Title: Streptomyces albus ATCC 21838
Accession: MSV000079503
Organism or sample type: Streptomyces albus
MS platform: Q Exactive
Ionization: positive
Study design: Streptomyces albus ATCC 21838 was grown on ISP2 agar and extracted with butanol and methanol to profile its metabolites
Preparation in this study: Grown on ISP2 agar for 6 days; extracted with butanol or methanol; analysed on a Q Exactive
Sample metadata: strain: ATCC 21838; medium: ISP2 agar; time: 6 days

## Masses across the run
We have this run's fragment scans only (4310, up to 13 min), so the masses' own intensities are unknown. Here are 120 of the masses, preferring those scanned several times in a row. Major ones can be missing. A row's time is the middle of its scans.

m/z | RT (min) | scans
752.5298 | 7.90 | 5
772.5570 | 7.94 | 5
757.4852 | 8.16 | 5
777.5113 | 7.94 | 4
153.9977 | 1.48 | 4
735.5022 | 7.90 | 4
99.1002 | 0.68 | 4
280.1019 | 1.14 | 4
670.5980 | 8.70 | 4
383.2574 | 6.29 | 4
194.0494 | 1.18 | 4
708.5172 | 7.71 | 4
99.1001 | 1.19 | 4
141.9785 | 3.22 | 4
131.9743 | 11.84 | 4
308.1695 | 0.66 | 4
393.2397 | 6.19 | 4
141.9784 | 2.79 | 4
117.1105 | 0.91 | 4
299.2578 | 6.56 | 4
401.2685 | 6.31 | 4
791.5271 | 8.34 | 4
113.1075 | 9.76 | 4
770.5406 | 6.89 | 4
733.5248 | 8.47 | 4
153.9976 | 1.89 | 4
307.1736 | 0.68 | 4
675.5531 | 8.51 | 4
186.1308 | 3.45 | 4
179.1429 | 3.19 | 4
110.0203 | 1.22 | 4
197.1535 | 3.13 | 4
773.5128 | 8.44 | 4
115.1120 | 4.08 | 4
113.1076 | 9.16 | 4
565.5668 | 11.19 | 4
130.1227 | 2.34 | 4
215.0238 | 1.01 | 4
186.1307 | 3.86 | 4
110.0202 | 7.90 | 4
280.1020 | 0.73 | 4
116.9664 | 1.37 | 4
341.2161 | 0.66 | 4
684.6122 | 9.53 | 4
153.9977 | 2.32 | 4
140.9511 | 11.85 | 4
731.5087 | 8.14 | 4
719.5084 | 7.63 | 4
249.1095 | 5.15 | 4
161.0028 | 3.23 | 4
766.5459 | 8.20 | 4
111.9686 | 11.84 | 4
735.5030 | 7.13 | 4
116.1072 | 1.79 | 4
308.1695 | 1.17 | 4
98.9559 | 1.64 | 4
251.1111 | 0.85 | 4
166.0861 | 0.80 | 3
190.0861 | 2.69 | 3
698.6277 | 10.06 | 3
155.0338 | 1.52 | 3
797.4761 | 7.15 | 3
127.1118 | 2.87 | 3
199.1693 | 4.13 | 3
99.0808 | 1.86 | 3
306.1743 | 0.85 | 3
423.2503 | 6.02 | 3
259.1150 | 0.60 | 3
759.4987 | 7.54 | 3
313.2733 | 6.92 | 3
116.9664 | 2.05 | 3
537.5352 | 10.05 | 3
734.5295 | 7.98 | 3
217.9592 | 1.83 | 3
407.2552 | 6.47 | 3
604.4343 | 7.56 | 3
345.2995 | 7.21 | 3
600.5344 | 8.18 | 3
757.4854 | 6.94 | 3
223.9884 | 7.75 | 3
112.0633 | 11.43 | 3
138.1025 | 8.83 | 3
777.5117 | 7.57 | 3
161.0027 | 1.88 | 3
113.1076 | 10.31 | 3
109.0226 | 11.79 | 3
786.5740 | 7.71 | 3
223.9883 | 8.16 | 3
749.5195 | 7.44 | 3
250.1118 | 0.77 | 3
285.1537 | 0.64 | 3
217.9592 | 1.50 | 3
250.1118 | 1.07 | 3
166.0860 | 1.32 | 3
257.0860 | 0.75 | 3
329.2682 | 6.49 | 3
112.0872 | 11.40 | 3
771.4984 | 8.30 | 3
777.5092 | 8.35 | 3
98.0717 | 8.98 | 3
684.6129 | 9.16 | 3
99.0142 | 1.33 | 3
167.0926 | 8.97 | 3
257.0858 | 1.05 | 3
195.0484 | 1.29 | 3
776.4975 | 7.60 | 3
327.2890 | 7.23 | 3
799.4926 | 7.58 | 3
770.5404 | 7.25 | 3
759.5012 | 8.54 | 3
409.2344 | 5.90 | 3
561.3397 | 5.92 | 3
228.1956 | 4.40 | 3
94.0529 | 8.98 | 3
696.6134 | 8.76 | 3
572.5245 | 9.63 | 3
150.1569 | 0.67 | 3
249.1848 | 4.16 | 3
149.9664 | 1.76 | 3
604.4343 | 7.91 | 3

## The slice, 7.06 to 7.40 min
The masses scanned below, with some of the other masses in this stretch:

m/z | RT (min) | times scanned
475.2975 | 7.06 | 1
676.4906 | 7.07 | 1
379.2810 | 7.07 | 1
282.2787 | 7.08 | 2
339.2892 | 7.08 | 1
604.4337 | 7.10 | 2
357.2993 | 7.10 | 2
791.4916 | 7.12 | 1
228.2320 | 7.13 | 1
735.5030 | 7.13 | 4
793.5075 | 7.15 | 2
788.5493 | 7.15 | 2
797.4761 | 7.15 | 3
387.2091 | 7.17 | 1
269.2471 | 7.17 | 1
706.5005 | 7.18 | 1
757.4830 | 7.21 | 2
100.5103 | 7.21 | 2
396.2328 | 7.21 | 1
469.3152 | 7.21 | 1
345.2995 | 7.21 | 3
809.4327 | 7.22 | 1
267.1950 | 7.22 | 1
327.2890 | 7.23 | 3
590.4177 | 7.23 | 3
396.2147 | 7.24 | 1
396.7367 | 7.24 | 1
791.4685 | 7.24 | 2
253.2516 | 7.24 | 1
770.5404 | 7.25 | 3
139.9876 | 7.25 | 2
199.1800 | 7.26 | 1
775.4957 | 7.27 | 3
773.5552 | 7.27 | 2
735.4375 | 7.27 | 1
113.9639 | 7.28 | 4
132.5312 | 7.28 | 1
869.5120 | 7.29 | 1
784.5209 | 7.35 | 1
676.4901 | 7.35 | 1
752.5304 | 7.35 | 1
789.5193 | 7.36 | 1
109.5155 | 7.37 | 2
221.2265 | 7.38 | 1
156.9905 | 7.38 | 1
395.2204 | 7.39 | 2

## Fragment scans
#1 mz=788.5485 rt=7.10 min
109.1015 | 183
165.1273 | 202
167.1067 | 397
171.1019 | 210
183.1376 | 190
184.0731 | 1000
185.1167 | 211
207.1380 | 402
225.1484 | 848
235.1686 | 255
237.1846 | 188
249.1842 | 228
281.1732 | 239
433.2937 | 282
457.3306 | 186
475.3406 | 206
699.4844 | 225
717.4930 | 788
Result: Fragments with one fitting formula: 171.1019 C9H15O3+, 109.1015 C8H13+.

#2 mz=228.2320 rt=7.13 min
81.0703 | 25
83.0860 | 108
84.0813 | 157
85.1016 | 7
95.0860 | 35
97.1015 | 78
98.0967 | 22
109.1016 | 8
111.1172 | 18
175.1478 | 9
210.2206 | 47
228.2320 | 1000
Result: The ion is C14H30NO+.
Fragment ions:
- 81.0703 C6H9+
- 83.0860 C6H11+
- 84.0813 C5H10N+
- 85.1016 C6H13+
- 95.0860 C7H11+
- 97.1015 C7H13+
- 98.0967 C6H12N+
- 109.1016 C8H13+
- 111.1172 C8H15+
- 228.2320 C14H30NO+ precursor

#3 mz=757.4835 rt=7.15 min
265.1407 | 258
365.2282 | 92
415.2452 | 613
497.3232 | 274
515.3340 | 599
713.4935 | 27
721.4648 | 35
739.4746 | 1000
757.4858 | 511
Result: Ion C42H70NaO10+, likely [M+Na]+ of C42H70O10; structure open. Likely class: Prenol lipids.
Possible structures for C42H70O10 [M+Na]+ (probability):
- 17-Epi-deoxy(O-8)-salinomycin, CCC(C(=O)O)C1CCC(C)C(C(C)C(O)C(C)C(=O)C(CC)C2OC3(C=CCC4(CCC(C)(C5CCC(O)(CC)C(C)O5)O4)O3)C(C)CC2C)O1: 0.48
- CCC1CCC(C2(C)CCC3(O2)OC2(CCC3=O)OC(C(CC)C(=O)C(C)C(O)C(C)C3OC(C(CC)C(=O)O)CCC3C)C(C)CC2C)OC1C: 0.22
- CCC(CC(C)C(O)C(C)C1OC(C(CC)C(=O)O)CCC1C)C1OC2(C=CC(=O)C3(CCC(C)(C4CCC(O)(CC)C(C)O4)O3)O2)C(C)CC1C: 0.05
- something else: 0.25
Fragment ions:
- 265.1407 C13H22NaO4+
- 365.2282 C28H29+
- 415.2452 C23H36NaO5+
- 497.3232 C29H46NaO5+
- 515.3340 C29H48NaO6+
- 739.4746 C42H68NaO9+ (H2O lost)
- 757.4858 C42H70NaO10+ precursor

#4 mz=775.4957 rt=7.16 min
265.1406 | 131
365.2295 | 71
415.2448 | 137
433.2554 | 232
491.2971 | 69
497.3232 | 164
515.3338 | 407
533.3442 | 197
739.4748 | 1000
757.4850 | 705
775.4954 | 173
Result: Ion C42H72NaO11+, likely [M+Na]+ of C42H72O11; structure open. Likely class: Prenol lipids.
Possible structures for C42H72O11 [M+Na]+ (probability):
- CCC(C(=O)O)C1CCC(C)C(C(C)C(O)C(C)C(=O)C(CC)C2OC3(CCC(O)C4(CCC(C)(C5CCC(O)(CC)C(C)O5)O4)O3)C(C)CC2C)O1: 0.46
- CCCCCC(OC(C)O)C1(C)CCC2(O1)OC1(C=CC2O)OC(C(CC)C(=O)C(C)C(O)C(C)C2OC(C(CC)C(=O)O)CCC2C)C(C)CC1C: 0.09
- something else: 0.45
Fragment ions:
- 265.1406 C13H22NaO4+
- 365.2295 C19H34NaO5+
- 433.2554 C23H38NaO6+
- 491.2971 C26H44NaO7+
- 497.3232 C29H46NaO5+
- 515.3338 C29H48NaO6+
- 533.3442 C29H50NaO7+
- 757.4850 C42H70NaO10+ (H2O lost)
- 775.4954 C42H72NaO11+ precursor

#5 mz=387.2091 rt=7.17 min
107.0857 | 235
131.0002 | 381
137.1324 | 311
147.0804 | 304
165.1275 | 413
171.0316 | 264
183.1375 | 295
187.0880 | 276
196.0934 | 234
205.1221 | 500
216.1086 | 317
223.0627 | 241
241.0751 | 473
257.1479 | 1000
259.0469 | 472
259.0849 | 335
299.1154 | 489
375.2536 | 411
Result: Fragments with one fitting formula: 137.1324 C10H17+, 107.0857 C8H11+.

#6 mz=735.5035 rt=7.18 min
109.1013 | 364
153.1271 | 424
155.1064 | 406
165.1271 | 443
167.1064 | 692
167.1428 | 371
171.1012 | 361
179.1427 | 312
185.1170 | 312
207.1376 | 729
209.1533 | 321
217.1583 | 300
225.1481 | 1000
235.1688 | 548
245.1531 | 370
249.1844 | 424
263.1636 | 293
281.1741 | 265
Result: Elutes with scan 3, and together they fit one molecule, C42H70O10, as [M+Na]+ there and [M+H]+ here. The ion is then C42H71O10+.
Fragment ions:
- 109.1013 C8H13+
- 153.1271 C10H17O+
- 155.1064 C9H15O2+
- 165.1271 C11H17O+
- 167.1064 C10H15O2+
- 167.1428 C11H19O+
- 171.1012 C9H15O3+
- 179.1427 C12H19O+
- 185.1170 C10H17O3+
- 207.1376 C13H19O2+
- 209.1533 C13H21O2+
- 217.1583 C15H21O+
- 225.1481 C13H21O3+
- 235.1688 C15H23O2+
- 245.1531 C16H21O2+
- 249.1844 C16H25O2+
- 263.1636 C16H23O3+
- 281.1741 C16H25O4+

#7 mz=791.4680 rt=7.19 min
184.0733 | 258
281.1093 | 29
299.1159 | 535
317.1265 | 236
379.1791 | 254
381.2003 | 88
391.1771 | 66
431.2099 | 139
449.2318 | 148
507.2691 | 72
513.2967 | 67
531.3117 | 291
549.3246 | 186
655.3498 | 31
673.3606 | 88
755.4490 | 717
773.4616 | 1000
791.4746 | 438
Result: Best ion formula, uncertain: C42H72KO11+. Another ion of the same compound would help confirm this.
Fragment ions:
- 381.2003 C26H30K+
- 391.1771 C21H27O7+
- 449.2318 C23H38KO6+
- 513.2967 C29H46KO5+
- 531.3117 C29H48KO6+
- 755.4490 C42H68KO9+ (2 H2O lost)
- 773.4616 C42H70KO10+ (H2O lost)
- 791.4746 C42H72KO11+ precursor

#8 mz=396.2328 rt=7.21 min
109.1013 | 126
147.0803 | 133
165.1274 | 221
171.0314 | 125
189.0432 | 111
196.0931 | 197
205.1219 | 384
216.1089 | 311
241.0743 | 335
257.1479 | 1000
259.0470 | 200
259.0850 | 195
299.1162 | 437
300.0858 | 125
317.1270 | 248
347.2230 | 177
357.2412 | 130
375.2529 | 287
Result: Fragments with one fitting formula: 109.1013 C8H13+.

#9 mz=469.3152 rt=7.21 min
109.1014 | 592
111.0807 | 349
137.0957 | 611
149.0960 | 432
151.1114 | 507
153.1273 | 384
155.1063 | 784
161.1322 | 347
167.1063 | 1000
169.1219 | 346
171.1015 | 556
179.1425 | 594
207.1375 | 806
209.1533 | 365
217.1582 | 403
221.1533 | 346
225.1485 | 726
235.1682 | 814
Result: Fragments with one fitting formula: 161.1322 C12H17+, 111.0807 C7H11O+, 109.1014 C8H13+.

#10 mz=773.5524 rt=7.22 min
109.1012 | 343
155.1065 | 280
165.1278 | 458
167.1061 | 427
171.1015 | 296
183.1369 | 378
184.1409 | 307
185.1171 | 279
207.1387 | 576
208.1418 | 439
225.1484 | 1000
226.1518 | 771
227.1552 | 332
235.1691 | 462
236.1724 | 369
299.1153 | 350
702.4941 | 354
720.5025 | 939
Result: Fragments with one fitting formula: 165.1278 C11H17O+, 109.1012 C8H13+.

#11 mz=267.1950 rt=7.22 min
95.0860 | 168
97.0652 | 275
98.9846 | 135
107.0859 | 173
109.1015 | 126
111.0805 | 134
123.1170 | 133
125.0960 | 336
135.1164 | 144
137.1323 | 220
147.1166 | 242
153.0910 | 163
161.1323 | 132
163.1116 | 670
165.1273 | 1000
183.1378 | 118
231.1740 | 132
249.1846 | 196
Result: The ion is C16H27O3+.
Fragment ions:
- 95.0860 C7H11+
- 97.0652 C6H9O+
- 107.0859 C8H11+
- 109.1015 C8H13+
- 111.0805 C7H11O+
- 123.1170 C9H15+
- 125.0960 C8H13O+
- 135.1164 C10H15+
- 137.1323 C10H17+
- 147.1166 C11H15+
- 153.0910 C9H13O2+
- 161.1323 C12H17+
- 163.1116 C11H15O+
- 165.1273 C11H17O+
- 183.1378 C11H19O2+ (C5H8O lost)
- 231.1740 C16H23O+ (2 H2O lost)
- 249.1846 C16H25O2+ (H2O lost)

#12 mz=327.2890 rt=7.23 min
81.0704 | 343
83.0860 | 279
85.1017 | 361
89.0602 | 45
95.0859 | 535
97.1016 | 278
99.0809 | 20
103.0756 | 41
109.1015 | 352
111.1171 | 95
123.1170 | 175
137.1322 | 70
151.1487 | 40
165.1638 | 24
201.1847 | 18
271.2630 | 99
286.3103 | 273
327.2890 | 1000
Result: The ion is C20H39O3+. Likely class: Glycerolipids.
Fragment ions:
- 81.0704 C6H9+
- 83.0860 C6H11+
- 85.1017 C6H13+
- 95.0859 C7H11+
- 97.1016 C7H13+
- 103.0756 C5H11O2+
- 109.1015 C8H13+
- 111.1171 C8H15+
- 123.1170 C9H15+
- 137.1322 C10H17+
- 151.1487 C11H19+
- 165.1638 C12H21+
- 271.2630 C17H35O2+ (C3H4O lost)
- 327.2890 C20H39O3+ precursor

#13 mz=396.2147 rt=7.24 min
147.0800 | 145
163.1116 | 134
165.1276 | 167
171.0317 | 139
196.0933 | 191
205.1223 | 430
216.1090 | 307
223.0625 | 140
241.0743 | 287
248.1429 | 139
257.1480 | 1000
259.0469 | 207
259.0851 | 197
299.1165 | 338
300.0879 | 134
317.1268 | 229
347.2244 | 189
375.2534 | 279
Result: Fragments with one fitting formula: 165.1276 C11H17O+.

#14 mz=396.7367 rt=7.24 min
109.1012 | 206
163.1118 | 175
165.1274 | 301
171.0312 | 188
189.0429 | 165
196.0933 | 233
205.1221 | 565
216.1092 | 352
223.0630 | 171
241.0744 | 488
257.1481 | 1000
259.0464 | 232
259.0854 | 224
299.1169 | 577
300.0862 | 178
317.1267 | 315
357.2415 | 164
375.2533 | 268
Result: Fragments with one fitting formula: 109.1012 C8H13+.

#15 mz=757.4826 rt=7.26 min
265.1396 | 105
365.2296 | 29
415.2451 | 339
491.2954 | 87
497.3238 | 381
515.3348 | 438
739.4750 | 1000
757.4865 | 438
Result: Ion C42H70NaO10+, likely [M+Na]+ of C42H70O10; structure open. Likely class: Prenol lipids.
Possible structures for C42H70O10 [M+Na]+ (probability):
- 17-Epi-deoxy(O-8)-salinomycin, CCC(C(=O)O)C1CCC(C)C(C(C)C(O)C(C)C(=O)C(CC)C2OC3(C=CCC4(CCC(C)(C5CCC(O)(CC)C(C)O5)O4)O3)C(C)CC2C)O1: 0.48
- CCC1CCC(C2(C)CCC3(O2)OC2(CCC3=O)OC(C(CC)C(=O)C(C)C(O)C(C)C3OC(C(CC)C(=O)O)CCC3C)C(C)CC2C)OC1C: 0.22
- CCC(CC(C)C(O)C(C)C1OC(C(CC)C(=O)O)CCC1C)C1OC2(C=CC(=O)C3(CCC(C)(C4CCC(O)(CC)C(C)O4)O3)O2)C(C)CC1C: 0.05
- something else: 0.25
Fragment ions:
- 415.2451 C23H36NaO5+
- 497.3238 C29H46NaO5+
- 515.3348 C29H48NaO6+
- 739.4750 C42H68NaO9+ (H2O lost)
- 757.4865 C42H70NaO10+ precursor

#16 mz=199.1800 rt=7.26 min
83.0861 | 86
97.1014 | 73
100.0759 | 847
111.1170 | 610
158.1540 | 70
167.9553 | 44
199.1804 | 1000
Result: Formula only (level 4): C11H22N2O, [M+H]+.
Fragment ions:
- 83.0861 C6H11+
- 97.1014 C7H13+
- 100.0759 C5H10NO+ (C6H13N lost)
- 111.1170 C8H15+ (C3H8N2O lost)
- 158.1540 C9H20NO+ (C2H3N lost)
- 199.1804 C11H23N2O+ precursor

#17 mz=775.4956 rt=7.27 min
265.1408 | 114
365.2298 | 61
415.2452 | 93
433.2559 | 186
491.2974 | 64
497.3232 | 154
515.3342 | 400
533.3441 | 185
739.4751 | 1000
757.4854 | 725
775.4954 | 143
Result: Ion C42H72NaO11+, likely [M+Na]+ of C42H72O11; structure open. Likely class: Prenol lipids.
Possible structures for C42H72O11 [M+Na]+ (probability):
- CCC(C(=O)O)C1CCC(C)C(C(C)C(O)C(C)C(=O)C(CC)C2OC3(CCC(O)C4(CCC(C)(C5CCC(O)(CC)C(C)O5)O4)O3)C(C)CC2C)O1: 0.46
- CCCCCC(OC(C)O)C1(C)CCC2(O1)OC1(C=CC2O)OC(C(CC)C(=O)C(C)C(O)C(C)C2OC(C(CC)C(=O)O)CCC2C)C(C)CC1C: 0.09
- something else: 0.45
Fragment ions:
- 265.1408 C13H22NaO4+
- 365.2298 C19H34NaO5+
- 415.2452 C23H36NaO5+
- 433.2559 C23H38NaO6+
- 491.2974 C26H44NaO7+
- 497.3232 C29H46NaO5+
- 515.3342 C29H48NaO6+
- 533.3441 C29H50NaO7+
- 757.4854 C42H70NaO10+ (H2O lost)
- 775.4954 C42H72NaO11+ precursor

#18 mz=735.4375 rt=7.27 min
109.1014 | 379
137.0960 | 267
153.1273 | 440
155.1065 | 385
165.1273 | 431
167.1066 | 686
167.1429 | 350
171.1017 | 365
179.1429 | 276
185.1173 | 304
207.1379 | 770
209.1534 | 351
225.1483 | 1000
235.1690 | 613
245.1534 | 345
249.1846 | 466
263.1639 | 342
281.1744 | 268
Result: Formula candidates: C33H67O17+, score 0.55; C44H64O7P+, score 0.19. Top candidate: [M+H]+ of C33H66O17. Under C33H67O17+: assigned ions: 281.1744 C16H25O4+, 263.1639 C16H23O3+, 249.1846 C16H25O2+, 245.1534 C16H21O2+, 235.1690 C15H23O2+, 225.1483 C13H21O3+, 209.1534 C13H21O2+, 207.1379 C13H19O2+, 185.1173 C10H17O3+, 179.1429 C12H19O+, 171.1017 C9H15O3+, 167.1429 C11H19O+, 167.1066 C10H15O2+, 165.1273 C11H17O+, 155.1065 C9H15O2+, 153.1273 C10H17O+, 137.0960 C9H13O+, 109.1014 C8H13+.

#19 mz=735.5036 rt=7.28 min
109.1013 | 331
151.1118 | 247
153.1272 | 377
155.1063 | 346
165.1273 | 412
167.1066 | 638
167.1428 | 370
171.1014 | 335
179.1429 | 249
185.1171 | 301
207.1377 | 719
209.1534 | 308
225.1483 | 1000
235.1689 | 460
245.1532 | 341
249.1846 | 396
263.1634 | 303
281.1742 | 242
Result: Comes out with scan 3, and together they fit one molecule, C42H70O10, as [M+Na]+ there and [M+H]+ here. So this ion is probably C42H71O10+.
Fragment ions:
- 109.1013 C8H13+
- 151.1118 C10H15O+
- 153.1272 C10H17O+
- 155.1063 C9H15O2+
- 165.1273 C11H17O+
- 167.1066 C10H15O2+
- 167.1428 C11H19O+
- 171.1014 C9H15O3+
- 179.1429 C12H19O+
- 185.1171 C10H17O3+
- 207.1377 C13H19O2+
- 209.1534 C13H21O2+
- 225.1483 C13H21O3+
- 235.1689 C15H23O2+
- 245.1532 C16H21O2+
- 249.1846 C16H25O2+
- 281.1742 C16H25O4+

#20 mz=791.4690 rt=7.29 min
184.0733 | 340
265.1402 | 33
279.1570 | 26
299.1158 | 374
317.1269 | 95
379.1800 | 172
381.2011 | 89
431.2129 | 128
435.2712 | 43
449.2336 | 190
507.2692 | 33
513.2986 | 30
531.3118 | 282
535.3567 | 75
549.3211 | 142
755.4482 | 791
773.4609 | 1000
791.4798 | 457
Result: Precursor loses H2O to 773.4609, 2 H2O to 755.4482.

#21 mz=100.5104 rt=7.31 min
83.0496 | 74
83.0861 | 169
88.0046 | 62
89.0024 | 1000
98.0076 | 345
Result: No annotation.

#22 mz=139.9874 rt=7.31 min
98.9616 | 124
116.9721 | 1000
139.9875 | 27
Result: Likely inorganic or metal-containing ion.

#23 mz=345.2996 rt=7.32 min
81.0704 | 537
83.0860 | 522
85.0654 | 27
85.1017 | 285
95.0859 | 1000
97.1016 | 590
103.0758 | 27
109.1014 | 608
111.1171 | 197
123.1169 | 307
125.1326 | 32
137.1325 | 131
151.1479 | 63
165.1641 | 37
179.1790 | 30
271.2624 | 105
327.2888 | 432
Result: Ion C20H41O4+, likely [M+H]+ of C20H40O4; structure open. Likely class: Glycerolipids.
Fragment ions:
- 81.0704 C6H9+
- 83.0860 C6H11+
- 85.1017 C6H13+
- 95.0859 C7H11+
- 97.1016 C7H13+
- 109.1014 C8H13+
- 111.1171 C8H15+
- 123.1169 C9H15+
- 137.1325 C10H17+
- 151.1479 C11H19+
- 327.2888 C20H39O3+ (H2O lost)

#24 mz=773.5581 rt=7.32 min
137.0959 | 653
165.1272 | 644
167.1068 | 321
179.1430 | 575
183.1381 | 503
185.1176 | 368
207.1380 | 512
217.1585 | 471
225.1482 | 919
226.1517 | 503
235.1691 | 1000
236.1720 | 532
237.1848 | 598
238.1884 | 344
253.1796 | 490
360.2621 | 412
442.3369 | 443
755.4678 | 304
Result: Best ion formula, uncertain: C42H78NO11+. The selected precursor is its M+1 isotope peak.

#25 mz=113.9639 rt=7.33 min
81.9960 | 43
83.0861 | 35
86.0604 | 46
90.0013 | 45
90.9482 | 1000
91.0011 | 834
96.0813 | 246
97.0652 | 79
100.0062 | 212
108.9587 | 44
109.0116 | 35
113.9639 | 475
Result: No annotation.

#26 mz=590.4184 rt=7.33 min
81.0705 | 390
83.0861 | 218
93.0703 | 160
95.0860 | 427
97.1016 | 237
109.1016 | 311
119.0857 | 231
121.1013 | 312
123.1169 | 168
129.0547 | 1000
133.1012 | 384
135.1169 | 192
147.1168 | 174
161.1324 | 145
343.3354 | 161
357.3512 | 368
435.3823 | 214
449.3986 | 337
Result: Ion C31H61NO7P+, likely [M+H]+ of C31H60NO7P; structure open. Likely class: Glycerophospholipids.
Fragment ions:
- 81.0705 C6H9+
- 83.0861 C6H11+
- 93.0703 C7H9+
- 95.0860 C7H11+
- 97.1016 C7H13+
- 109.1016 C8H13+
- 119.0857 C9H11+
- 121.1013 C9H13+
- 123.1169 C9H15+
- 129.0547 C6H9O3+
- 133.1012 C10H13+
- 135.1169 C10H15+
- 147.1168 C11H15+
- 161.1324 C12H17+
- 343.3354 C25H43+
- 357.3512 C26H45+
- 435.3823 C28H51O3+
- 449.3986 C29H53O3+

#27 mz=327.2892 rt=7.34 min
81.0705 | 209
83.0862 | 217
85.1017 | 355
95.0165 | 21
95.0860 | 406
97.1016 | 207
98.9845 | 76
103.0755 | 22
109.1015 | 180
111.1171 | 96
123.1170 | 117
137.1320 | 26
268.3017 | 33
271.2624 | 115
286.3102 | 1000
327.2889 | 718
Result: Appears at about the same time as scan 23, and the two masses fit one molecule, C20H40O4, as [M+H]+ there and [M+H-H2O]+ here. So this ion is probably C20H39O3+.
Fragment ions:
- 81.0705 C6H9+
- 83.0862 C6H11+
- 85.1017 C6H13+
- 95.0860 C7H11+
- 97.1016 C7H13+
- 109.1015 C8H13+
- 111.1171 C8H15+
- 123.1170 C9H15+
- 327.2889 C20H39O3+ precursor

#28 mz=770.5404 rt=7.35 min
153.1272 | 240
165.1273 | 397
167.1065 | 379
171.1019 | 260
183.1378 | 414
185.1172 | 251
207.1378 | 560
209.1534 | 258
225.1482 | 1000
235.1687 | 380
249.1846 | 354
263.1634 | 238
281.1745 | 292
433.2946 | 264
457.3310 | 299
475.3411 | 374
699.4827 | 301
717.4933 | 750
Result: [M+NH4]+ of C42H72O11; a weak lead is CCC(C(=O)O)C1CCC(C)C(C(C)C(O)C(C)C(=O)C(CC)C2OC3(CCC(O)C4(CCC(C)(C5CCC(O)(CC)C(C)O5)O4)O3)C(C)CC2C)O1 or something close to it. Likely class: Prenol lipids.
Possible structures for C42H72O11 [M+NH4]+ (probability):
- CCC(C(=O)O)C1CCC(C)C(C(C)C(O)C(C)C(=O)C(CC)C2OC3(CCC(O)C4(CCC(C)(C5CCC(O)(CC)C(C)O5)O4)O3)C(C)CC2C)O1: 0.41
- CCCCCC(OC(C)O)C1(C)CCC2(O1)OC1(CCC2=O)OC(C(CC)C(=O)C(C)C(O)C(C)C2OC(C(CC)C(=O)O)CCC2C)C(C)CC1C: 0.07
- CCC(C(=O)O)C1CCCC(C(C)C(O)C(C)C(=O)C(CC)C2OC3(CCC(OC)C4(CCC(C)(C5CCC(O)(CC)C(C)O5)O4)O3)C(C)CC2C)O1: 0.03
- something else: 0.49
Fragment ions:
- 153.1272 C10H17O+
- 165.1273 C11H17O+
- 167.1065 C10H15O2+
- 171.1019 C9H15O3+
- 183.1378 C11H19O2+
- 185.1172 C10H17O3+
- 207.1378 C13H19O2+
- 209.1534 C13H21O2+
- 225.1482 C13H21O3+
- 235.1687 C15H23O2+
- 249.1846 C16H25O2+
- 281.1745 C16H25O4+
- 433.2946 C26H41O5+
- 475.3411 C29H47O5+
- 699.4827 C42H67O8+
- 717.4933 C42H69O9+ (2 H2O + NH3 lost)

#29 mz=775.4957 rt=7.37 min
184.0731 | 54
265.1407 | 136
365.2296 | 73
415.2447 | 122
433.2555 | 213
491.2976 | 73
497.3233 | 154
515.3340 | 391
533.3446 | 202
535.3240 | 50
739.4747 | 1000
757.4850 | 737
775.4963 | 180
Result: Ion C42H72NaO11+, likely [M+Na]+ of C42H72O11; structure open. Likely class: Prenol lipids.
Possible structures for C42H72O11 [M+Na]+ (probability):
- CCC(C(=O)O)C1CCC(C)C(C(C)C(O)C(C)C(=O)C(CC)C2OC3(CCC(O)C4(CCC(C)(C5CCC(O)(CC)C(C)O5)O4)O3)C(C)CC2C)O1: 0.46
- CCCCCC(OC(C)O)C1(C)CCC2(O1)OC1(C=CC2O)OC(C(CC)C(=O)C(C)C(O)C(C)C2OC(C(CC)C(=O)O)CCC2C)C(C)CC1C: 0.09
- something else: 0.45
Fragment ions:
- 265.1407 C13H22NaO4+
- 365.2296 C19H34NaO5+
- 433.2555 C23H38NaO6+
- 491.2976 C26H44NaO7+
- 497.3233 C29H46NaO5+
- 515.3340 C29H48NaO6+
- 533.3446 C29H50NaO7+
- 535.3240 C28H48NaO8+
- 757.4850 C42H70NaO10+ (H2O lost)
- 775.4963 C42H72NaO11+ precursor

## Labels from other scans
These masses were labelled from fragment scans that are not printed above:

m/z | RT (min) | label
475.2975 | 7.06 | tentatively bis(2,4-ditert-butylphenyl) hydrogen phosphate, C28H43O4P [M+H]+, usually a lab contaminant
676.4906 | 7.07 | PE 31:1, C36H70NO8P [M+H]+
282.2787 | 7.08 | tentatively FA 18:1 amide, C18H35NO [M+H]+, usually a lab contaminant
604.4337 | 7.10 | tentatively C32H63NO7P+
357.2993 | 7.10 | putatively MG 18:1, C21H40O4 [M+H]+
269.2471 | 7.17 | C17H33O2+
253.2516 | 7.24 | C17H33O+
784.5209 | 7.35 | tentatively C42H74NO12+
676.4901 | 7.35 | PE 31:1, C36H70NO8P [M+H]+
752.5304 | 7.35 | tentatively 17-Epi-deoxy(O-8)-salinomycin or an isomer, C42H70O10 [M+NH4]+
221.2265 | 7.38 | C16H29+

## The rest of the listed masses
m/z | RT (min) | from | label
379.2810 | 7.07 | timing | probably [M+Na]+ of the molecule that gives 357.2993 (putatively MG 18:1)
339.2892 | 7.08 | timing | probably [M+H-H2O]+ of the molecule that gives 357.2993 (putatively MG 18:1)
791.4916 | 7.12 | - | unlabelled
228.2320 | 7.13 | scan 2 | C14H30NO+
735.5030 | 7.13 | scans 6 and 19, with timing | probably [M+H]+ of the molecule that gives 757.4830 (C42H70O10)
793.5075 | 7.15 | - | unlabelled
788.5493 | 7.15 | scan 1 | unlabelled
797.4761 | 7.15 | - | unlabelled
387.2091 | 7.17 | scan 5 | unlabelled
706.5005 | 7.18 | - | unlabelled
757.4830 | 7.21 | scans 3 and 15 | probably C42H70O10 [M+Na]+
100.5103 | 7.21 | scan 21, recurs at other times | unlabelled (perhaps background, or a peak's tail)
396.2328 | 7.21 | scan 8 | unlabelled
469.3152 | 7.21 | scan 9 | unlabelled
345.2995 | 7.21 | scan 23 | probably C20H40O4 [M+H]+
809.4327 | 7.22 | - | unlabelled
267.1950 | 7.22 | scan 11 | C16H27O3+
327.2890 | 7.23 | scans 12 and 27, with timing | probably [M+H-H2O]+ of the molecule that gives 345.2995 (C20H40O4)
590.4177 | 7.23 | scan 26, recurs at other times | probably C31H60NO7P [M+H]+ (perhaps background, or a peak's tail)
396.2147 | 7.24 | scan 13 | unlabelled
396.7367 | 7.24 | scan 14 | unlabelled
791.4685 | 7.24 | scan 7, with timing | probably [M+K]+ of the molecule that gives 770.5404 (C42H72O11)
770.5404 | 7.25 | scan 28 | tentatively CCC(C(=O)O)C1CCC(C)C(C(C)C(O)C(C)C(=O)C(CC)C2OC3(CCC(O)C4(CCC(C)(C5CCC(O)(CC)C(C)O5)O4)O3)C(C)CC2C)O1 or an isomer, C42H72O11 [M+NH4]+
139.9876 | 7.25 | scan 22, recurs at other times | probably an inorganic or metal-containing ion (perhaps background, or a peak's tail)
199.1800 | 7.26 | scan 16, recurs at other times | probably C11H22N2O [M+H]+ (perhaps background, or a peak's tail)
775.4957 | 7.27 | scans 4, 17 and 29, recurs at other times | probably C42H72O11 [M+Na]+ (perhaps background, or a peak's tail)
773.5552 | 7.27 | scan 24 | perhaps an isotope peak of C42H78NO11+
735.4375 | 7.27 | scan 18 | unlabelled
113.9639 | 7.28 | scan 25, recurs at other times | unlabelled (perhaps background, or a peak's tail)
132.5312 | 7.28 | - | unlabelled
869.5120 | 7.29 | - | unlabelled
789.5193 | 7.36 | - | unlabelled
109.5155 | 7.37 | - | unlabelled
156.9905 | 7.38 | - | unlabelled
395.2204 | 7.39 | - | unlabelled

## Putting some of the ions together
- At 7.10 min, 3 masses probably come from one molecule, putatively MG 18:1 (C21H40O4): 357.2993 [M+H]+, 379.2810 [M+Na]+ and 339.2892 [M+H-H2O]+.
- At 7.21 min, 2 masses probably come from one molecule, C42H70O10: 757.4830 [M+Na]+ and 735.5030 [M+H]+.
- At 7.21 min, 2 masses probably come from one molecule, C20H40O4: 345.2995 [M+H]+ and 327.2890 [M+H-H2O]+.
- At 7.25 min, 2 masses probably come from one molecule, tentatively CCC(C(=O)O)C1CCC(C)C(C(C)C(O)C(C)C(=O)C(CC)C2OC3(CCC(O)C4(CCC(C)(C5CCC(O)(CC)C(C)O5)O4)O3)C(C)CC2C)O1 or an isomer (C42H72O11): 770.5404 [M+NH4]+ and 791.4685 [M+K]+.